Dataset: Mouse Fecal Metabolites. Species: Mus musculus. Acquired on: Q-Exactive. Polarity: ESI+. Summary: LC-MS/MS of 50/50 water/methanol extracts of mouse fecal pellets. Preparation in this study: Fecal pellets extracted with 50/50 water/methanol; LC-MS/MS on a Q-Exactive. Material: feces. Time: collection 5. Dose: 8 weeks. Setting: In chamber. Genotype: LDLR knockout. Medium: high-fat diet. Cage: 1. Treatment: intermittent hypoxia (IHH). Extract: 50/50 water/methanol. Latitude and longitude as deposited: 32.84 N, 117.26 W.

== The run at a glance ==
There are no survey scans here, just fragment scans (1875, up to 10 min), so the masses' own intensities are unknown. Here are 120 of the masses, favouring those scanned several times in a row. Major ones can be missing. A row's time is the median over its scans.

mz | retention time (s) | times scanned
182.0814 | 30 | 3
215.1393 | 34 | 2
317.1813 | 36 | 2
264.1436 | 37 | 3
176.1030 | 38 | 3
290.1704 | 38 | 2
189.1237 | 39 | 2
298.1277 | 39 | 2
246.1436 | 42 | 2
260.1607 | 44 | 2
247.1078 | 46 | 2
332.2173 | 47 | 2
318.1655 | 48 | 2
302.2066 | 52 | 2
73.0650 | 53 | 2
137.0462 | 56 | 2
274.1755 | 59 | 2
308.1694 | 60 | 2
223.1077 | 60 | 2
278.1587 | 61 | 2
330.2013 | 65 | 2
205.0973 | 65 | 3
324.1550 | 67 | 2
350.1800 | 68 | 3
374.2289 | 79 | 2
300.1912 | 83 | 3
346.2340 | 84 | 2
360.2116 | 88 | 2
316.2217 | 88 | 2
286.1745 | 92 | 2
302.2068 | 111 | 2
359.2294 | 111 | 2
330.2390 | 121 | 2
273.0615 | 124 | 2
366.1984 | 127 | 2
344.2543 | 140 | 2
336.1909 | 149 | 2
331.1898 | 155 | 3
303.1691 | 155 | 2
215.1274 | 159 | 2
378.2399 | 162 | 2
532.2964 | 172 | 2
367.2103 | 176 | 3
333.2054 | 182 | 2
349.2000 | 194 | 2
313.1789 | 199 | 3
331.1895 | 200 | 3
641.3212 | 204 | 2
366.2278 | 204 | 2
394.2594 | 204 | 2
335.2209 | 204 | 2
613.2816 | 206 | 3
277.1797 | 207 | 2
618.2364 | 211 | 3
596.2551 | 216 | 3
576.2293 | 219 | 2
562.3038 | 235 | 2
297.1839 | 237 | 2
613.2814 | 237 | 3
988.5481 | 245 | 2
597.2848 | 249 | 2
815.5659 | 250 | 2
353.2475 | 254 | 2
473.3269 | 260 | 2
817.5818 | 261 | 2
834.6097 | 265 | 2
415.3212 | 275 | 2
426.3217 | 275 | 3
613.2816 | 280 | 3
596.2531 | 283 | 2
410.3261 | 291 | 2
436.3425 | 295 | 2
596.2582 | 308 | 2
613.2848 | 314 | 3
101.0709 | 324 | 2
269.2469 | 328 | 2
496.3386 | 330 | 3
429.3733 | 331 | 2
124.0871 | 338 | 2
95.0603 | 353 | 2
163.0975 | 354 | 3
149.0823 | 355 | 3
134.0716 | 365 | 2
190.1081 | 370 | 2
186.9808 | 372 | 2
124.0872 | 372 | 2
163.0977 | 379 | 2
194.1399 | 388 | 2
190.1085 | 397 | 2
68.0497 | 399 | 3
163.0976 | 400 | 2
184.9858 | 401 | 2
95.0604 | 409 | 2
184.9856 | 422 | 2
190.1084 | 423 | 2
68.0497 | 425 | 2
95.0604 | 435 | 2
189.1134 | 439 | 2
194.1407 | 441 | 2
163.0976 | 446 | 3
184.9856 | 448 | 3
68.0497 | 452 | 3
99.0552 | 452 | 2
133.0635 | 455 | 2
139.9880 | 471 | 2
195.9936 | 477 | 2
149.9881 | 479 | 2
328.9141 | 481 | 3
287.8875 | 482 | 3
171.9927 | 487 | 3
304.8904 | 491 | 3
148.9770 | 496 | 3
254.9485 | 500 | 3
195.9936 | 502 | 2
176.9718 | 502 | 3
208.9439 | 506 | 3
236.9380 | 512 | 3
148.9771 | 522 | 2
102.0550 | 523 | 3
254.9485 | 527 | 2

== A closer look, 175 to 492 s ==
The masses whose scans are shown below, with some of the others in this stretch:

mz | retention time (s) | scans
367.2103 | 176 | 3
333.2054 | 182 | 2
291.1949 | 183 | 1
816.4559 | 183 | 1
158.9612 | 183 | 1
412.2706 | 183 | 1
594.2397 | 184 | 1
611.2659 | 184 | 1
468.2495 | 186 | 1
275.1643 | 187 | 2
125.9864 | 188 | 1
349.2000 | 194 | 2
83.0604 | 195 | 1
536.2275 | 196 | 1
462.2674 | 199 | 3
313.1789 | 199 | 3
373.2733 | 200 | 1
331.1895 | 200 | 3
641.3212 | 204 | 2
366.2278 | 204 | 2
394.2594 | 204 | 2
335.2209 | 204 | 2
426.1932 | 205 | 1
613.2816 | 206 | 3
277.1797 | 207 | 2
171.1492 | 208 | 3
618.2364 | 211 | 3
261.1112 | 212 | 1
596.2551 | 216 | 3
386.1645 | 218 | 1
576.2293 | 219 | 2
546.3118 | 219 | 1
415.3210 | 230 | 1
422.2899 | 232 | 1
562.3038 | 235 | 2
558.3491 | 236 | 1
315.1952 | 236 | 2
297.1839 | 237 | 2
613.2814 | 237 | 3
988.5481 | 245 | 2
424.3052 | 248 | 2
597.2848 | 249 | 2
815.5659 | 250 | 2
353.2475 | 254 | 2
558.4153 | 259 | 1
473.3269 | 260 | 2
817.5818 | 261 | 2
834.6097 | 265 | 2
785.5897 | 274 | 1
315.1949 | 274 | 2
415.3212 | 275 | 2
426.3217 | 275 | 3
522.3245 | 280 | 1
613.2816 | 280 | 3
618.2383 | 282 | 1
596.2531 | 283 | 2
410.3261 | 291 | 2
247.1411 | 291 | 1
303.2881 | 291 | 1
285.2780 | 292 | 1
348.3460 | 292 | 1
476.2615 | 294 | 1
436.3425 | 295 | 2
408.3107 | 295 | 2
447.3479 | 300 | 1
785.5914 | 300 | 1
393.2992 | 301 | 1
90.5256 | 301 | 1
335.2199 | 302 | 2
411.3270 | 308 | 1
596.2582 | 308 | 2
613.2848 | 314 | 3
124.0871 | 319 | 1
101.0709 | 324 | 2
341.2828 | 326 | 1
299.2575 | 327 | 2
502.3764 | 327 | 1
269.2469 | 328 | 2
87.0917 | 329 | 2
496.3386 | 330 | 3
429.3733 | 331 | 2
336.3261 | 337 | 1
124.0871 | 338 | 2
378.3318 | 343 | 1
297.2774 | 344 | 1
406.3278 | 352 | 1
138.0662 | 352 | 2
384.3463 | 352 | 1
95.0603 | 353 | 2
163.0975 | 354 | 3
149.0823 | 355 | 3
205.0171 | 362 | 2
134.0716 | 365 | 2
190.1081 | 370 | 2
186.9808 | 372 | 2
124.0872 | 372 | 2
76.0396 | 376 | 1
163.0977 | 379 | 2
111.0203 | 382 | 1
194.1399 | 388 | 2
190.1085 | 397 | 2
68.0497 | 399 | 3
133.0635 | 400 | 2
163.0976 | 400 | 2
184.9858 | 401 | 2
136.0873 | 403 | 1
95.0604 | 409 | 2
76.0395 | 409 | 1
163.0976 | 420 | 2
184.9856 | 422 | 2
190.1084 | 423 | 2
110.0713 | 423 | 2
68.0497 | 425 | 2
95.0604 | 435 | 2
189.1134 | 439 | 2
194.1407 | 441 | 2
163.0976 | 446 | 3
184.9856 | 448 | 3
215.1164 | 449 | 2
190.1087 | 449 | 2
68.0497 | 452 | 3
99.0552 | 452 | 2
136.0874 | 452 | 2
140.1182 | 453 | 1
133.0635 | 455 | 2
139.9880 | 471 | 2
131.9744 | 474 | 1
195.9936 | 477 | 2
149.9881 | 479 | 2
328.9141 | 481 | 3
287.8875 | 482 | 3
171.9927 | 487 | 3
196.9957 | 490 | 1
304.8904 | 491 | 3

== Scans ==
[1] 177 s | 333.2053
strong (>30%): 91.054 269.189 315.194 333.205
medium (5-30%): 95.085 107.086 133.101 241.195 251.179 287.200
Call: Precursor loses H2O to 315.194, CH2O2 to 287.200, CH2O2 + H2O to 269.189. Small ions: 133.101 C10H13+, 107.086 C8H11+, 95.085 C7H11+, 91.054 C7H7+.

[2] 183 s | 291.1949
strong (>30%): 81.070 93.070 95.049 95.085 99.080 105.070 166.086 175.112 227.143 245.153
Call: Precursor loses C2H6O to 245.153. Small ions: 105.070 C8H9+, 95.085 C7H11+, 93.070 C7H9+, 81.070 C6H9+.

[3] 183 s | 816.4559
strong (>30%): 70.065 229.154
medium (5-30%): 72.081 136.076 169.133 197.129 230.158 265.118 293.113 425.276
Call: C40H62N7O11+; most likely C40H61N7O11 as [M+H]+. No structure assigned.
Fragment ions:
  m/z 265.118 C13H17N2O4+
  m/z 229.154 C11H21N2O3+
  m/z 197.129 C10H17N2O2+
  m/z 169.133 C9H17N2O+
  m/z 136.076 C8H10NO+
  m/z 72.081 C4H10N+
  m/z 70.065 C4H8N+

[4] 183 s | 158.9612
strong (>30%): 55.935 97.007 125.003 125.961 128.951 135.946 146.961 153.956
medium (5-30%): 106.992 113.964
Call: Likely inorganic or metal-containing ion.

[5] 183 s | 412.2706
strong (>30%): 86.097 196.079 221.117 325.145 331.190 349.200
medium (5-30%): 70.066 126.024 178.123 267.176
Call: Small ions: 86.097 C5H12N+, 70.066 C4H8N+.

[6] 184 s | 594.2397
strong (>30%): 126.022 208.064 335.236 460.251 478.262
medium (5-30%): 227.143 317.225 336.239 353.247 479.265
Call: C26H44NO10S2+; most likely C26H43NO10S2 as [M+H]+. No structure assigned.
Fragment ions:
  m/z 478.262 C22H40NO10+ (C4H4S2 lost)
  m/z 460.251 C22H38NO9+ (C4H6OS2 lost)
  m/z 353.247 C24H33O2+
  m/z 335.236 C24H31O+
  m/z 317.225 C24H29+
  m/z 227.143 C16H19O+
  m/z 208.064 C7H14NO4S+
  m/z 126.022 C2H8NO3S+

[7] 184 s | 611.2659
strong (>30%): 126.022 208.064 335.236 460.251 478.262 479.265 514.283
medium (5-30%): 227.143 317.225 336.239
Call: Appears at about the same time as scan 6, and the two masses fit one molecule, C26H43NO10S2, as [M+H]+ there and [M+NH4]+ here. The ion is then C26H47N2O10S2+.
Fragment ions:
  m/z 514.283 C26H44NO7S+ (H3NO3S lost)
  m/z 478.262 C22H40NO10+ (C4H7NS2 lost)
  m/z 460.251 C22H38NO9+ (C4H9NOS2 lost)
  m/z 227.143 C16H19O+
  m/z 208.064 C7H14NO4S+
  m/z 126.022 C2H8NO3S+

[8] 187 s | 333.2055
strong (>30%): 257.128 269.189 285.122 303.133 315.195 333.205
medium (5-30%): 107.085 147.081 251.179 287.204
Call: C20H29O4+; most likely C20H28O4 as [M+H]+. No structure assigned.
Fragment ions:
  m/z 333.205 C20H29O4+ (precursor)
  m/z 315.195 C20H27O3+ (H2O lost)
  m/z 269.189 C19H25O+ (CH2O2 + H2O lost)
  m/z 251.179 C19H23+
  m/z 147.081 C10H11O+ (C10H18O3 lost)
  m/z 107.085 C8H11+

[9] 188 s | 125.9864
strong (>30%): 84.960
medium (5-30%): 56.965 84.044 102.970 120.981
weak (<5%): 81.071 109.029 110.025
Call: Probably not a sample metabolite as such: calcium adduct ion, CaC3H4NO2+.

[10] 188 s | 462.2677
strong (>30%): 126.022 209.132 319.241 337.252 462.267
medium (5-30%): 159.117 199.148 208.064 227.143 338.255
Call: Tentative composition C26H40NO4S+.
Fragment ions:
  m/z 462.267 C26H40NO4S+ (precursor)
  m/z 337.252 C24H33O+ (C2H7NO3S lost)
  m/z 319.241 C24H31+
  m/z 227.143 C16H19O+
  m/z 209.132 C16H17+
  m/z 208.064 C7H14NO4S+
  m/z 199.148 C15H19+
  m/z 159.117 C12H15+
  m/z 126.022 C2H8NO3S+

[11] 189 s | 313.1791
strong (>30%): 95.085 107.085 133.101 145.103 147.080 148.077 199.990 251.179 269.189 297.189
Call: Tentative composition C20H25O3+.
Fragment ions:
  m/z 269.189 C19H25O+ (CO2 lost)
  m/z 251.179 C19H23+ (CH2O3 lost)
  m/z 147.080 C10H11O+ (C10H14O2 lost)
  m/z 133.101 C10H13+ (C10H12O3 lost)
  m/z 107.085 C8H11+
  m/z 95.085 C7H11+

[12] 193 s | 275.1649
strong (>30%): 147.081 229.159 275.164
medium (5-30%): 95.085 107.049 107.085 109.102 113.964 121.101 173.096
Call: Tentatively Podocarpic acid, CC1(C(=O)O)CCCC2(C)c3cc(O)ccc3CCC12 (C17H22O3, [M+H]+).
Fragment ions:
  m/z 275.164 C17H23O3+ (precursor)
  m/z 229.159 C16H21O+ (CH2O2 lost)
  m/z 173.096 C12H13O+ (C5H10O2 lost)
  m/z 147.081 C10H11O+ (C7H12O2 lost)
  m/z 121.101 C9H13+ (C8H10O3 lost)
  m/z 107.085 C8H11+ (C9H12O3 lost)
  m/z 107.049 C7H7O+ (C10H16O2 lost)
  m/z 95.085 C7H11+ (C10H12O3 lost)
Candidates for C17H22O3 [M+H]+, with the chance of each:
  Podocarpic acid, CC1(C(=O)O)CCCC2(C)c3cc(O)ccc3CCC12, p=55%
  13-Hydroxy-8,11,13-podocarpatrien-18-oic acid, CC1(C(=O)O)CCCC2(C)c3ccc(O)cc3CCC12, p=16%
  other, p=29%

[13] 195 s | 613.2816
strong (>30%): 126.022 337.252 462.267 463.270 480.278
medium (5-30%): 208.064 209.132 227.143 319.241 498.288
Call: Tentatively 3-Sulfocholyltaurine, CC(CCC(=O)NCCS(=O)(=O)O)C1CCC2C3C(O)CC4CC(OS(=O)(=O)O)CCC4(C)C3CC(O)C12C or a related isomer (C26H45NO10S2, [M+NH4]+).
Fragment ions:
  m/z 498.288 C23H48NO6S2+ (C3HNO4 lost)
  m/z 480.278 C22H42NO10+ (C4H7NS2 lost)
  m/z 462.267 C22H40NO9+ (C4H9NOS2 lost)
  m/z 227.143 C16H19O+
  m/z 208.064 C7H14NO4S+
  m/z 126.022 C2H8NO3S+
Candidates for C26H45NO10S2 [M+NH4]+, with the chance of each:
  3-Sulfocholyltaurine, CC(CCC(=O)NCCS(=O)(=O)O)C1CCC2C3C(O)CC4CC(OS(=O)(=O)O)CCC4(C)C3CC(O)C12C, p=28%
  CC(CCC(=O)NCCS(=O)(=O)O)C1CCC2C3C(OS(=O)(=O)O)CC4CC(O)CCC4(C)C3CC(O)C12C, p=14%
  CC(CCC(=O)NCCS(=O)(=O)O)C1CCC2C3C(O)CC4CC(O)CCC4(C)C3CC(OS(=O)(=O)O)C12C (in silico), p=3%
  other, p=55%

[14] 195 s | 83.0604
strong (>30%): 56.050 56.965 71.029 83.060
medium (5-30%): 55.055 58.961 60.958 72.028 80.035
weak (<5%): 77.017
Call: The ion is C4H7N2+. A better scan would help confirm this.

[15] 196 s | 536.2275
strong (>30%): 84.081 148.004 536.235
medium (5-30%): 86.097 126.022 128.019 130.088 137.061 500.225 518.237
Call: Small ions: 86.097 C5H12N+, 84.081 C5H10N+.

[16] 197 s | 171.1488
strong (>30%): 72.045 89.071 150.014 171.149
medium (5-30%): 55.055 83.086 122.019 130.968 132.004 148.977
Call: Tentatively 3-Cyclohexyl-1,1-dimethylurea, CN(C)C(=O)NC1CCCCC1 (C9H18N2O, [M+H]+).
Fragment ions:
  m/z 171.149 C9H19N2O+ (precursor)
  m/z 89.071 C3H9N2O+ (C6H10 lost)
  m/z 83.086 C6H11+ (C3H8N2O lost)
  m/z 72.045 C3H6NO+ (C6H13N lost)
  m/z 55.055 C4H7+ (C5H12N2O lost)
Candidates for C9H18N2O [M+H]+, with the chance of each:
  3-Cyclohexyl-1,1-dimethylurea, CN(C)C(=O)NC1CCCCC1, p=62%
  other, p=38%

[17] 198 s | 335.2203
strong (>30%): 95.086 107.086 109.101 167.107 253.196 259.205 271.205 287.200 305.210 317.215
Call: C20H31O4+; most likely C20H30O4 as [M+H]+. No structure assigned.
Fragment ions:
  m/z 305.210 C19H29O3+ (CH2O lost)
  m/z 287.200 C19H27O2+ (CH4O2 lost)
  m/z 271.205 C19H27O+ (CH2O2 + H2O lost)
  m/z 259.205 C18H27O+ (C2H4O3 lost)
  m/z 253.196 C19H25+
  m/z 167.107 C10H15O2+ (C10H16O2 lost)
  m/z 109.101 C8H13+
  m/z 107.086 C8H11+
  m/z 95.086 C7H11+

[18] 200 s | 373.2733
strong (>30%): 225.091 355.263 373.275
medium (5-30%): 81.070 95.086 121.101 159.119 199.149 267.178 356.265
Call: Precursor loses H2O to 355.263. Small ions: 121.101 C9H13+, 95.086 C7H11+, 81.070 C6H9+.

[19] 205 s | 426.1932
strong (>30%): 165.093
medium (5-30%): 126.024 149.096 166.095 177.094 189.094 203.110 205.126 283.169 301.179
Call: The ion is C21H32NO6S+.
Fragment ions:
  m/z 301.179 C19H25O3+ (C2H7NO3S lost)
  m/z 283.169 C19H23O2+
  m/z 205.126 C10H21O2S+
  m/z 203.110 C10H19O2S+
  m/z 189.094 C9H17O2S+
  m/z 177.094 C8H17O2S+
  m/z 165.093 C7H17O2S+
  m/z 149.096 C10H13O+

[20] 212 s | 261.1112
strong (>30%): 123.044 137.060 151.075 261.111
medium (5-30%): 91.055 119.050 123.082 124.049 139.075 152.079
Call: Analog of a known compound (COc1cc(O)cc(CCc2ccc(O)c(OC)c2)c1); mass difference -14.0157, -CH2. Ion C15H17O4+, neutral C15H16O4. Treat the relationship as a lead only.
Fragment ions:
  m/z 261.111 C15H17O4+ (precursor)
  m/z 151.075 C9H11O2+ (C6H6O2 lost)
  m/z 139.075 C8H11O2+ (C7H6O2 lost)
  m/z 137.060 C8H9O2+ (C7H8O2 lost)
  m/z 123.044 C7H7O2+ (C8H10O2 lost)
  m/z 119.050 C8H7O+ (C7H10O3 lost)
  m/z 91.055 C7H7+ (C8H10O4 lost)

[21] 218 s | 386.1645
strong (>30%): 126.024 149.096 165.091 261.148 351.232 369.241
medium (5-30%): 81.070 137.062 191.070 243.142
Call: The ion is C18H28NO6S+.
Fragment ions:
  m/z 261.148 C16H21O3+ (C2H7NO3S lost)
  m/z 243.142 C13H23O2S+ (C5H5NO4 lost)
  m/z 191.070 C11H11O3+ (C7H17NO3S lost)
  m/z 165.091 C10H13O2+
  m/z 149.096 C10H13O+
  m/z 81.070 C6H9+

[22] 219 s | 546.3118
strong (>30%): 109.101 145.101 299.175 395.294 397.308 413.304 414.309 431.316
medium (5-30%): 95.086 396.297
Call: Tentative composition C27H48NO8S+.

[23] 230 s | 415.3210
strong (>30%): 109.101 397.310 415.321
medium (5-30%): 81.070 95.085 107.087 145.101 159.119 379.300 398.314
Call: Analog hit: cholestan-6-oxo-3,5-diol (LMST01010126) | CC(C)CCCC(C)C1CCC2C3CC(=O)C4(O)CC(O)CCC4(C)C3CCC12C | [M+H-H2O]+ | delta +13.9793 | +O -H2. Ion formula C27H43O3+. The link is tentative.
Fragment ions:
  m/z 415.321 C27H43O3+ (precursor)
  m/z 397.310 C27H41O2+ (H2O lost)
  m/z 379.300 C27H39O+ (2 H2O lost)
  m/z 145.101 C11H13+
  m/z 109.101 C8H13+
  m/z 95.085 C7H11+
  m/z 81.070 C6H9+

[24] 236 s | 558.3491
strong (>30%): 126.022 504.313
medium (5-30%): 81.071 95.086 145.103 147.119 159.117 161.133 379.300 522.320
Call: C29H52NO7S+; most likely C29H51NO7S as [M+H]+. No structure assigned. Likely class: Steroids and steroid derivatives.
Fragment ions:
  m/z 504.313 C29H46NO4S+ (3 H2O lost)
  m/z 161.133 C12H17+
  m/z 159.117 C12H15+
  m/z 126.022 C2H8NO3S+
  m/z 95.086 C7H11+
  m/z 81.071 C6H9+

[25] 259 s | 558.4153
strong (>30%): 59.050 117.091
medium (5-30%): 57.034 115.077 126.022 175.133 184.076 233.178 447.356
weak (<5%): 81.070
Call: Small ions: 59.050 C3H7O+, 57.034 C3H5O+.

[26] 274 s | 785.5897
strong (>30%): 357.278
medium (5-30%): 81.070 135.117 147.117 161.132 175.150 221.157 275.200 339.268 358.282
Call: C24H40O4, seen as [2M+H]+. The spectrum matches ChenoDeoxyCholic acid, CC(CCC(=O)O)C1CCC2C3C(O)CC4CC(O)CCC4(C)C3CCC12C (MSI level 2). Alternative with the same formula: Deoxycholic acid (CC(CCC(=O)O)C1CCC2C3CCC4CC(O)CCC4(C)C3CC(O)C12C).
Fragment ions:
  m/z 357.278 C24H37O2+
  m/z 339.268 C24H35O+
  m/z 275.200 C18H27O2+
  m/z 161.132 C12H17+
  m/z 147.117 C11H15+
  m/z 135.117 C10H15+
  m/z 81.070 C6H9+

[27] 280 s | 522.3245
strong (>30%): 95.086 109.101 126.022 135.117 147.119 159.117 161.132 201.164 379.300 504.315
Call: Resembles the [M+H-2H2O]+ spectrum of Taurochenodeoxycholic acid (CC(CCC(=O)NCCS(=O)(=O)O)C1CCC2C3C(O)CC4CC(O)CCC4(C)C3CCC12C, m/z 464.2829); the precursor differs by +C3H6O. That gives C29H48NO5S+. Treat the relationship as a lead only.
Fragment ions:
  m/z 379.300 C27H39O+
  m/z 201.164 C15H21+
  m/z 161.132 C12H17+
  m/z 159.117 C12H15+
  m/z 135.117 C10H15+
  m/z 126.022 C2H8NO3S+
  m/z 109.101 C8H13+
  m/z 95.086 C7H11+

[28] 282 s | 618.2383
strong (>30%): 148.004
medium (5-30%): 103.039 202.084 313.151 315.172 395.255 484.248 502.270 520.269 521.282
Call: C26H45NNaO10S2+; most likely C26H45NO10S2 as [M+Na]+. No structure assigned.
Fragment ions:
  m/z 520.269 C26H43NNaO6S+ (H2O4S lost)
  m/z 202.084 C10H13NNaO2+
  m/z 103.039 C4H7O3+

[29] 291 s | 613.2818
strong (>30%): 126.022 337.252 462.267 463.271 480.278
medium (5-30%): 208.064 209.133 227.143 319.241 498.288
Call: Appears at about the same time as scan 28, and the two masses fit one molecule, C26H45NO10S2, as [M+Na]+ there and [M+NH4]+ here. Tentatively 3-Sulfocholyltaurine, CC(CCC(=O)NCCS(=O)(=O)O)C1CCC2C3C(O)CC4CC(OS(=O)(=O)O)CCC4(C)C3CC(O)C12C or a related isomer (C26H45NO10S2, [M+NH4]+). Likely class: Steroids and steroid derivatives.
Fragment ions:
  m/z 480.278 C22H42NO10+ (C4H7NS2 lost)
  m/z 462.267 C22H40NO9+ (C4H9NOS2 lost)
  m/z 227.143 C16H19O+
  m/z 208.064 C7H14NO4S+
  m/z 126.022 C2H8NO3S+
Candidates for C26H45NO10S2 [M+NH4]+, with the chance of each:
  3-Sulfocholyltaurine, CC(CCC(=O)NCCS(=O)(=O)O)C1CCC2C3C(O)CC4CC(OS(=O)(=O)O)CCC4(C)C3CC(O)C12C, p=28%
  CC(CCC(=O)NCCS(=O)(=O)O)C1CCC2C3C(OS(=O)(=O)O)CC4CC(O)CCC4(C)C3CC(O)C12C, p=14%
  CC(CCC(=O)NCCS(=O)(=O)O)C1CCC2C3C(O)CC4CC(O)CCC4(C)C3CC(OS(=O)(=O)O)C12C (in silico), p=3%
  other, p=55%

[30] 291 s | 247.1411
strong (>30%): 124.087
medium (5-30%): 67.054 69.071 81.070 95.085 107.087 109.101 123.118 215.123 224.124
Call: Small ions: 109.101 C8H13+, 95.085 C7H11+, 81.070 C6H9+, 69.071 C5H9+, 67.054 C5H7+.

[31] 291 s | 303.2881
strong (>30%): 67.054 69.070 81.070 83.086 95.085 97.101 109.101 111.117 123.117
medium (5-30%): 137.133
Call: Level 3: related to the [M+H-H2O]+ ion of 9,10-Dihydroxystearic acid, CCCCCCCCC(O)C(O)CCCCCCCC(=O)O, with +H4 (+4.0313 Da). Ion formula C18H39O3+. Probably four more hydrogens; the site is not known. Treat the relationship as a lead only.
Fragment ions:
  m/z 137.133 C10H17+
  m/z 123.117 C9H15+
  m/z 111.117 C8H15+
  m/z 109.101 C8H13+
  m/z 97.101 C7H13+
  m/z 95.085 C7H11+
  m/z 83.086 C6H11+
  m/z 81.070 C6H9+
  m/z 69.070 C5H9+
  m/z 67.054 C5H7+

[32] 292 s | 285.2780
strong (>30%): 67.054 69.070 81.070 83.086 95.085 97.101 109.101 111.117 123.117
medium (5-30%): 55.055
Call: The ion is C18H37O2+. Likely class: Fatty Acyls.
Fragment ions:
  m/z 123.117 C9H15+
  m/z 111.117 C8H15+ (C10H22O2 lost)
  m/z 109.101 C8H13+
  m/z 97.101 C7H13+ (C11H24O2 lost)
  m/z 95.085 C7H11+
  m/z 83.086 C6H11+
  m/z 81.070 C6H9+
  m/z 69.070 C5H9+
  m/z 67.054 C5H7+
  m/z 55.055 C4H7+

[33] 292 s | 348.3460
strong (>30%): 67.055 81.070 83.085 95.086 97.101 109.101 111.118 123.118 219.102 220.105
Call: Small ions: 111.118 C8H15+, 109.101 C8H13+, 97.101 C7H13+, 95.086 C7H11+, 83.085 C6H11+, 81.070 C6H9+, 67.055 C5H7+.

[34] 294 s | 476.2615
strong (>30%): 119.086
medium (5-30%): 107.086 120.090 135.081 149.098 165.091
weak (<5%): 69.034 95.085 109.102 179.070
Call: Formula C26H34O7 ([M+NH4]+), rings plus double bonds: 10. No structure assigned.
Fragment ions:
  m/z 179.070 C10H11O3+
  m/z 165.091 C10H13O2+
  m/z 135.081 C9H11O+
  m/z 119.086 C9H11+
  m/z 107.086 C8H11+
  m/z 69.034 C4H5O+

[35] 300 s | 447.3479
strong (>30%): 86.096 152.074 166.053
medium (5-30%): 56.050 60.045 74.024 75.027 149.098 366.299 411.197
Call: Small ions: 86.096 C5H12N+, 74.024 C2H4NO2+, 60.045 C2H6NO+, 56.050 C3H6N+.

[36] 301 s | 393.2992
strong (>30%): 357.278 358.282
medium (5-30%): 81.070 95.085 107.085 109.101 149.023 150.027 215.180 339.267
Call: C24H41O4+; most likely C24H40O4 as [M+H]+. No structure assigned.
Fragment ions:
  m/z 357.278 C24H37O2+ (2 H2O lost)
  m/z 339.267 C24H35O+ (3 H2O lost)
  m/z 215.180 C16H23+ (C8H18O4 lost)
  m/z 149.023 C8H5O3+
  m/z 109.101 C8H13+
  m/z 107.085 C8H11+
  m/z 95.085 C7H11+
  m/z 81.070 C6H9+
Candidates, with the chance of each:
  Hyodeoxycholic acid, CC(CCC(=O)O)C1CCC2C3CC(O)C4CC(O)CCC4(C)C3CCC12C as [M+H]+, p=7%
  1beta,3alpha-Dihydroxy-5beta-cholan-24-oic Acid, CC(CCC(=O)O)C1CCC2C3CCC4CC(O)CC(O)C4(C)C3CCC12C as [M+H]+, p=6%
  Deoxycholic acid, CC(CCC(=O)O)C1CCC2C3CCC4CC(O)CCC4(C)C3CC(O)C12C as [M+H]+, p=6%
  CC(CCC(=O)O)C1CCC(C)C2C(O)CC3CC(O)CCC3(C)C2CC(O)C1 as [M+H-H2O]+, p=6%
  CC(CCC(=O)O)C1CCC2C3CCC4CC(O)CCC4(C)C3C(O)CC12C as [M+H]+, p=5%
  other, p=70%

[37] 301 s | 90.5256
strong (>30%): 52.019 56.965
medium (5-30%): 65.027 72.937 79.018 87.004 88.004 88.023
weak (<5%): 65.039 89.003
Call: No annotation.

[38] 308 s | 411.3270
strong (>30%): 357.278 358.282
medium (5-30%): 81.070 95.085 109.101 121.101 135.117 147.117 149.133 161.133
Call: Tentatively ChenoDeoxyCholic acid, CC(CCC(=O)O)C1CCC2C3C(O)CC4CC(O)CCC4(C)C3CCC12C or a related isomer (C24H40O4, [M+NH4]+). Likely class: Steroids and steroid derivatives. The selected precursor is its M+1 isotope peak.

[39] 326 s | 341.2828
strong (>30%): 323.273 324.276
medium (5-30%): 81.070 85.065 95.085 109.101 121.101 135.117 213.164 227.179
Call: Neutral formula C24H40O3 ([M+H-2H2O]+); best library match Lithocholic acid, SMILES CC(CCC(=O)O)C1CCC2C3CCC4CC(O)CCC4(C)C3CCC12C.
Fragment ions:
  m/z 323.273 C24H35+ (H2O lost)
  m/z 227.179 C17H23+ (C7H14O lost)
  m/z 213.164 C16H21+ (C8H16O lost)
  m/z 135.117 C10H15+
  m/z 121.101 C9H13+
  m/z 109.101 C8H13+
  m/z 95.085 C7H11+
  m/z 85.065 C5H9O+
  m/z 81.070 C6H9+

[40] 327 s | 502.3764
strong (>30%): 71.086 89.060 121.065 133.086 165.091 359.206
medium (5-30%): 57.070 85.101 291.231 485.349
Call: C27H52NO7+; most likely C27H48O7 as [M+NH4]+. No structure assigned.
Fragment ions:
  m/z 485.349 C27H49O7+ (NH3 lost)
  m/z 359.206 C18H31O7+ (C9H21N lost)
  m/z 165.091 C10H13O2+
  m/z 121.065 C8H9O+
  m/z 85.101 C6H13+
  m/z 71.086 C5H11+
  m/z 57.070 C4H9+
Candidates for C27H48O7 [M+NH4]+, with the chance of each:
  CCCCCCC(C)(C)c1ccc(OCCOCCOCCOCCOCCOCCO)cc1, p=21%
  CCCCCCCCCc1ccc(OCCOCCOCCOCCOCCOCCO)cc1, p=14%
  other, p=65%

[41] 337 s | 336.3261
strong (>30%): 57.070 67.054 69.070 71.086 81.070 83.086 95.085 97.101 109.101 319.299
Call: C22H42NO+; most likely C22H41NO as [M+H]+. No structure assigned.
Fragment ions:
  m/z 319.299 C22H39O+ (NH3 lost)
  m/z 109.101 C8H13+
  m/z 97.101 C7H13+
  m/z 95.085 C7H11+
  m/z 83.086 C6H11+
  m/z 81.070 C6H9+
  m/z 71.086 C5H11+
  m/z 69.070 C5H9+
  m/z 67.054 C5H7+
  m/z 57.070 C4H9+

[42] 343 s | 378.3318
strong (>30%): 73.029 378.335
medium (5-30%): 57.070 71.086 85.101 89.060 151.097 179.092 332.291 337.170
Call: Tentative composition C22H45NNaO2+. This ion alone may not settle the call.
Fragment ions:
  m/z 378.335 C22H45NNaO2+ (precursor)
  m/z 332.291 C20H39NNaO+ (C2H6O lost)
  m/z 85.101 C6H13+
  m/z 73.029 C3H5O2+
  m/z 71.086 C5H11+
  m/z 57.070 C4H9+

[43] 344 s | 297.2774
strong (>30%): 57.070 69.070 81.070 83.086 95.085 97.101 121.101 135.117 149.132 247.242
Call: The ion is C19H37O2+.
Fragment ions:
  m/z 247.242 C18H31+
  m/z 149.132 C11H17+
  m/z 135.117 C10H15+
  m/z 121.101 C9H13+
  m/z 97.101 C7H13+
  m/z 95.085 C7H11+
  m/z 83.086 C6H11+
  m/z 81.070 C6H9+
  m/z 69.070 C5H9+
  m/z 57.070 C4H9+

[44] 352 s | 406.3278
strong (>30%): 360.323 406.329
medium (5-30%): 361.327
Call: C23H45NNaO3+; most likely C23H45NO3 as [M+Na]+. No structure assigned. This ion alone may not settle the call.
Fragment ions:
  m/z 406.329 C23H45NNaO3+ (precursor)
  m/z 360.323 C22H43NNaO+ (CH2O2 lost)

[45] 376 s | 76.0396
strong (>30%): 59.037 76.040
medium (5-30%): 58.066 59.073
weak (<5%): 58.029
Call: C2H6NO2+; most likely C2H5NO2 as [M+H]+. No structure assigned.
Fragment ions:
  m/z 76.040 C2H6NO2+ (precursor)
  m/z 58.029 C2H4NO+ (H2O lost)
Candidates for C2H5NO2 [M+H]+, with the chance of each:
  Acetohydroxamic acid, CC(=O)NO, p=29%
  aci-nitroethane, CC=[N+]([O-])O, p=14%
  1-hydroperoxyethenamine, C=C(N)OO, p=3%
  other, p=54%

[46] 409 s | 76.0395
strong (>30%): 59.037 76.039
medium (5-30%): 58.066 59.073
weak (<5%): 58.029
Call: C2H6NO2+; most likely C2H5NO2 as [M+H]+. No structure assigned.
Fragment ions:
  m/z 76.039 C2H6NO2+ (precursor)
  m/z 58.029 C2H4NO+ (H2O lost)
Candidates for C2H5NO2 [M+H]+, with the chance of each:
  Acetohydroxamic acid, CC(=O)NO, p=17%
  aci-nitroethane, CC=[N+]([O-])O, p=14%
  1-hydroperoxyethenamine, C=C(N)OO, p=3%
  other, p=66%

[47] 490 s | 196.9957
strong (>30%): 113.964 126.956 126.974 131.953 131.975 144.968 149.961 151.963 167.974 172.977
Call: Unknown.

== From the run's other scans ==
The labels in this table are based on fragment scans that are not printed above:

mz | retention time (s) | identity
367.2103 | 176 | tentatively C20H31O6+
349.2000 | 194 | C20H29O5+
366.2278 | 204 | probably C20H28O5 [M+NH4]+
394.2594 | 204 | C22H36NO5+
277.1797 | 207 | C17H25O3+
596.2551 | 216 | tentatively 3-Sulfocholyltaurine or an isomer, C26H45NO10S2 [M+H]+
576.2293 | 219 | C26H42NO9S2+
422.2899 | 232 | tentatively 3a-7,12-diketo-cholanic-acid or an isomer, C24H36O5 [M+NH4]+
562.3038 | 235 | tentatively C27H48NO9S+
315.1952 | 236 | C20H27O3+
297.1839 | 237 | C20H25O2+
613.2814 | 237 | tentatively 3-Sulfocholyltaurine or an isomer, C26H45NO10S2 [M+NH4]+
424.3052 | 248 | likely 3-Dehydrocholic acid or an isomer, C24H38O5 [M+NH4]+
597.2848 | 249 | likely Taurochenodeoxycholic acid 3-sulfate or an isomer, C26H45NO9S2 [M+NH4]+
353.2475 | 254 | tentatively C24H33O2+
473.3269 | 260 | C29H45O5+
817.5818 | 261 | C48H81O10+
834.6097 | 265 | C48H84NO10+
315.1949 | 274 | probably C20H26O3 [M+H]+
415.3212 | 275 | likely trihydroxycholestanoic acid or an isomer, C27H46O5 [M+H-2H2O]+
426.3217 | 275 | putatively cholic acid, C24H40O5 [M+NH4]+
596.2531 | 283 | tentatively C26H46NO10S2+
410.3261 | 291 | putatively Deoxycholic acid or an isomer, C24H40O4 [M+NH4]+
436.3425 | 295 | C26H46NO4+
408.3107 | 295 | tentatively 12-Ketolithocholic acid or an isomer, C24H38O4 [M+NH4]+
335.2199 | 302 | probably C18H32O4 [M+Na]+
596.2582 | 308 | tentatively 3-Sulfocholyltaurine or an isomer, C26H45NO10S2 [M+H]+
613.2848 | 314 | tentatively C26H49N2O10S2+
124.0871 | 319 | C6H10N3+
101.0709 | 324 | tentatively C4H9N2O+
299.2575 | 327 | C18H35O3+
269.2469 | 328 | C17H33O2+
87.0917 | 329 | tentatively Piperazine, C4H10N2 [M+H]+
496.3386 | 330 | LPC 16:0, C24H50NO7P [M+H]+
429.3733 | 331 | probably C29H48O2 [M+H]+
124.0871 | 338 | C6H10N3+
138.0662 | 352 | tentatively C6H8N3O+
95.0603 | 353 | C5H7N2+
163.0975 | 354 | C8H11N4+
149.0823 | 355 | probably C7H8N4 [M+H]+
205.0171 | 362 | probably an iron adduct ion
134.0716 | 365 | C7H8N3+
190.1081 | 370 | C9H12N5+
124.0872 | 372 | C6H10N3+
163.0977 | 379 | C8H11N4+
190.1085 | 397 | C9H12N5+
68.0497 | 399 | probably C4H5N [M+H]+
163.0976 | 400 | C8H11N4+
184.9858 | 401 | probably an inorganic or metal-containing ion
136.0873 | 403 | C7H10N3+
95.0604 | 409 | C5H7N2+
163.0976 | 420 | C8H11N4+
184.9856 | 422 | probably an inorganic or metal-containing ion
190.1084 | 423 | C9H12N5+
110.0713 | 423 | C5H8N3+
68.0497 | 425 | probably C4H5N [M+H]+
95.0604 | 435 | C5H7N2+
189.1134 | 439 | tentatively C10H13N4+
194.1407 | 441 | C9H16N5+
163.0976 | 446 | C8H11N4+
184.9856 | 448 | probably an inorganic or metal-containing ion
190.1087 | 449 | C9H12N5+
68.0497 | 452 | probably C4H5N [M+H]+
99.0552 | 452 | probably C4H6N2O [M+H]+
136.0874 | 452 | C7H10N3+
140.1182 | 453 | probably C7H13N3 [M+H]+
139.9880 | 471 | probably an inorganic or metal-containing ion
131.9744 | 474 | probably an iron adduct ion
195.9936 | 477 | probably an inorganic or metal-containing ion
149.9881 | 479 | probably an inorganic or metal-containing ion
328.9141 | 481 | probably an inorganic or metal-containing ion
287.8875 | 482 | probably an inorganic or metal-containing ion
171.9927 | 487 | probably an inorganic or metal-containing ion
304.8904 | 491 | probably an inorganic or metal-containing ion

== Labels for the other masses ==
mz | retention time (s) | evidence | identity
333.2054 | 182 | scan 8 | probably C20H28O4 [M+H]+
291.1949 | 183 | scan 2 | no label
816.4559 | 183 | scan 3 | probably C40H61N7O11 [M+H]+
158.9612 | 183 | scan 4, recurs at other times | probably an inorganic or metal-containing ion (perhaps background, or a peak's tail)
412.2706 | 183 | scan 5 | no label
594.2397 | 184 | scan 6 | probably C26H43NO10S2 [M+H]+
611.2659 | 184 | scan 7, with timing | probably [M+NH4]+ of the molecule that gives 594.2397 (C26H43NO10S2)
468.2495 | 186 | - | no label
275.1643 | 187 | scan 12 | tentatively Podocarpic acid, C17H22O3 [M+H]+
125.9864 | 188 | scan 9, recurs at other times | probably a calcium adduct ion (perhaps background, or a peak's tail)
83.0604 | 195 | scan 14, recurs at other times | probably C4H7N2+ (perhaps background, or a peak's tail)
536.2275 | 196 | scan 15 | no label
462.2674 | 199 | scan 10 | tentatively C26H40NO4S+
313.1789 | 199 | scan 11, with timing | probably [M+H-2H2O]+ of the molecule that gives 366.2278 (C20H28O5)
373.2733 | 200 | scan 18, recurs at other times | no label (perhaps background, or a peak's tail)
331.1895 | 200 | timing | probably [M+H-H2O]+ of the molecule that gives 366.2278 (C20H28O5)
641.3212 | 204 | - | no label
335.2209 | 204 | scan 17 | probably C20H30O4 [M+H]+
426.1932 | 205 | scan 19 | C21H32NO6S+
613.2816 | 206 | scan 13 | tentatively 3-Sulfocholyltaurine or an isomer, C26H45NO10S2 [M+NH4]+
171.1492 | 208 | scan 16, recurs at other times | tentatively 3-Cyclohexyl-1,1-dimethylurea, C9H18N2O [M+H]+ (perhaps background, or a peak's tail)
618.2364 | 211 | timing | probably [M+Na]+ of the molecule that gives 596.2551 (tentatively 3-Sulfocholyltaurine or an isomer)
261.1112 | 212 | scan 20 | C15H17O4+
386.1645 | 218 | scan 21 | C18H28NO6S+
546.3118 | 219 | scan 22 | tentatively C27H48NO8S+
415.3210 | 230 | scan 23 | C27H43O3+
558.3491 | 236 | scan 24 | probably C29H51NO7S [M+H]+
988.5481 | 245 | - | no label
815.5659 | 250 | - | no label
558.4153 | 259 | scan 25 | no label
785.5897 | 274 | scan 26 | putatively ChenoDeoxyCholic acid or an isomer, C24H40O4 [2M+H]+
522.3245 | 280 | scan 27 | C29H48NO5S+
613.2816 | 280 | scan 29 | tentatively 3-Sulfocholyltaurine or an isomer, C26H45NO10S2 [M+NH4]+
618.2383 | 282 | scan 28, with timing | probably [M+Na]+ of the molecule that gives 613.2816 (tentatively 3-Sulfocholyltaurine or an isomer)
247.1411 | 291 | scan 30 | no label
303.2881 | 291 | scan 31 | C18H39O3+
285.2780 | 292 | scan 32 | C18H37O2+
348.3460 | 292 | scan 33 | no label
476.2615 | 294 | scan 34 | probably C26H34O7 [M+NH4]+
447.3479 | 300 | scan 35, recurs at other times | no label (perhaps background, or a peak's tail)
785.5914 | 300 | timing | probably [2M+H]+ of the molecule that gives 393.2992 (C24H40O4)
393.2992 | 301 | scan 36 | probably C24H40O4 [M+H]+
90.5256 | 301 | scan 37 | no label
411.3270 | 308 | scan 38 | perhaps an isotope peak of C24H44NO4+
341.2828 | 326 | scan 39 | putatively Lithocholic acid, C24H40O3 [M+H-2H2O]+
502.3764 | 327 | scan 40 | probably C27H48O7 [M+NH4]+
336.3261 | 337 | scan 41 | probably C22H41NO [M+H]+
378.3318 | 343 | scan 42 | tentatively C22H45NNaO2+
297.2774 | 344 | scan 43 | C19H37O2+
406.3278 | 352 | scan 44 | probably C23H45NO3 [M+Na]+
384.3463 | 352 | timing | probably [M+H]+ of the molecule that gives 406.3278 (C23H45NO3)
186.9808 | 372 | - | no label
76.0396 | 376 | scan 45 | probably C2H5NO2 [M+H]+
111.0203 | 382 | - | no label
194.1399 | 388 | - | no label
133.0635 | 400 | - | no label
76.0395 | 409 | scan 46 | probably C2H5NO2 [M+H]+
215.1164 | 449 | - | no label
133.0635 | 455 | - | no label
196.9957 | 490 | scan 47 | no label

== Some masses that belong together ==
- At 184 s, 2 masses probably come from one molecule, C26H43NO10S2: 594.2397 [M+H]+ and 611.2659 [M+NH4]+.
- At 204 s, 3 masses probably come from one molecule, C20H28O5: 366.2278 [M+NH4]+, 331.1895 [M+H-H2O]+ and 313.1789 [M+H-2H2O]+.
- At 216 s, 2 masses probably come from one molecule, tentatively 3-Sulfocholyltaurine or an isomer (C26H45NO10S2): 596.2551 [M+H]+ and 618.2364 [M+Na]+.
- At 280 s, 2 masses probably come from one molecule, tentatively 3-Sulfocholyltaurine or an isomer (C26H45NO10S2): 613.2816 [M+NH4]+ and 618.2383 [M+Na]+.
- At 301 s, 2 masses probably come from one molecule, C24H40O4: 393.2992 [M+H]+ and 785.5914 [2M+H]+.
- At 352 s, 2 masses probably come from one molecule, C23H45NO3: 406.3278 [M+Na]+ and 384.3463 [M+H]+.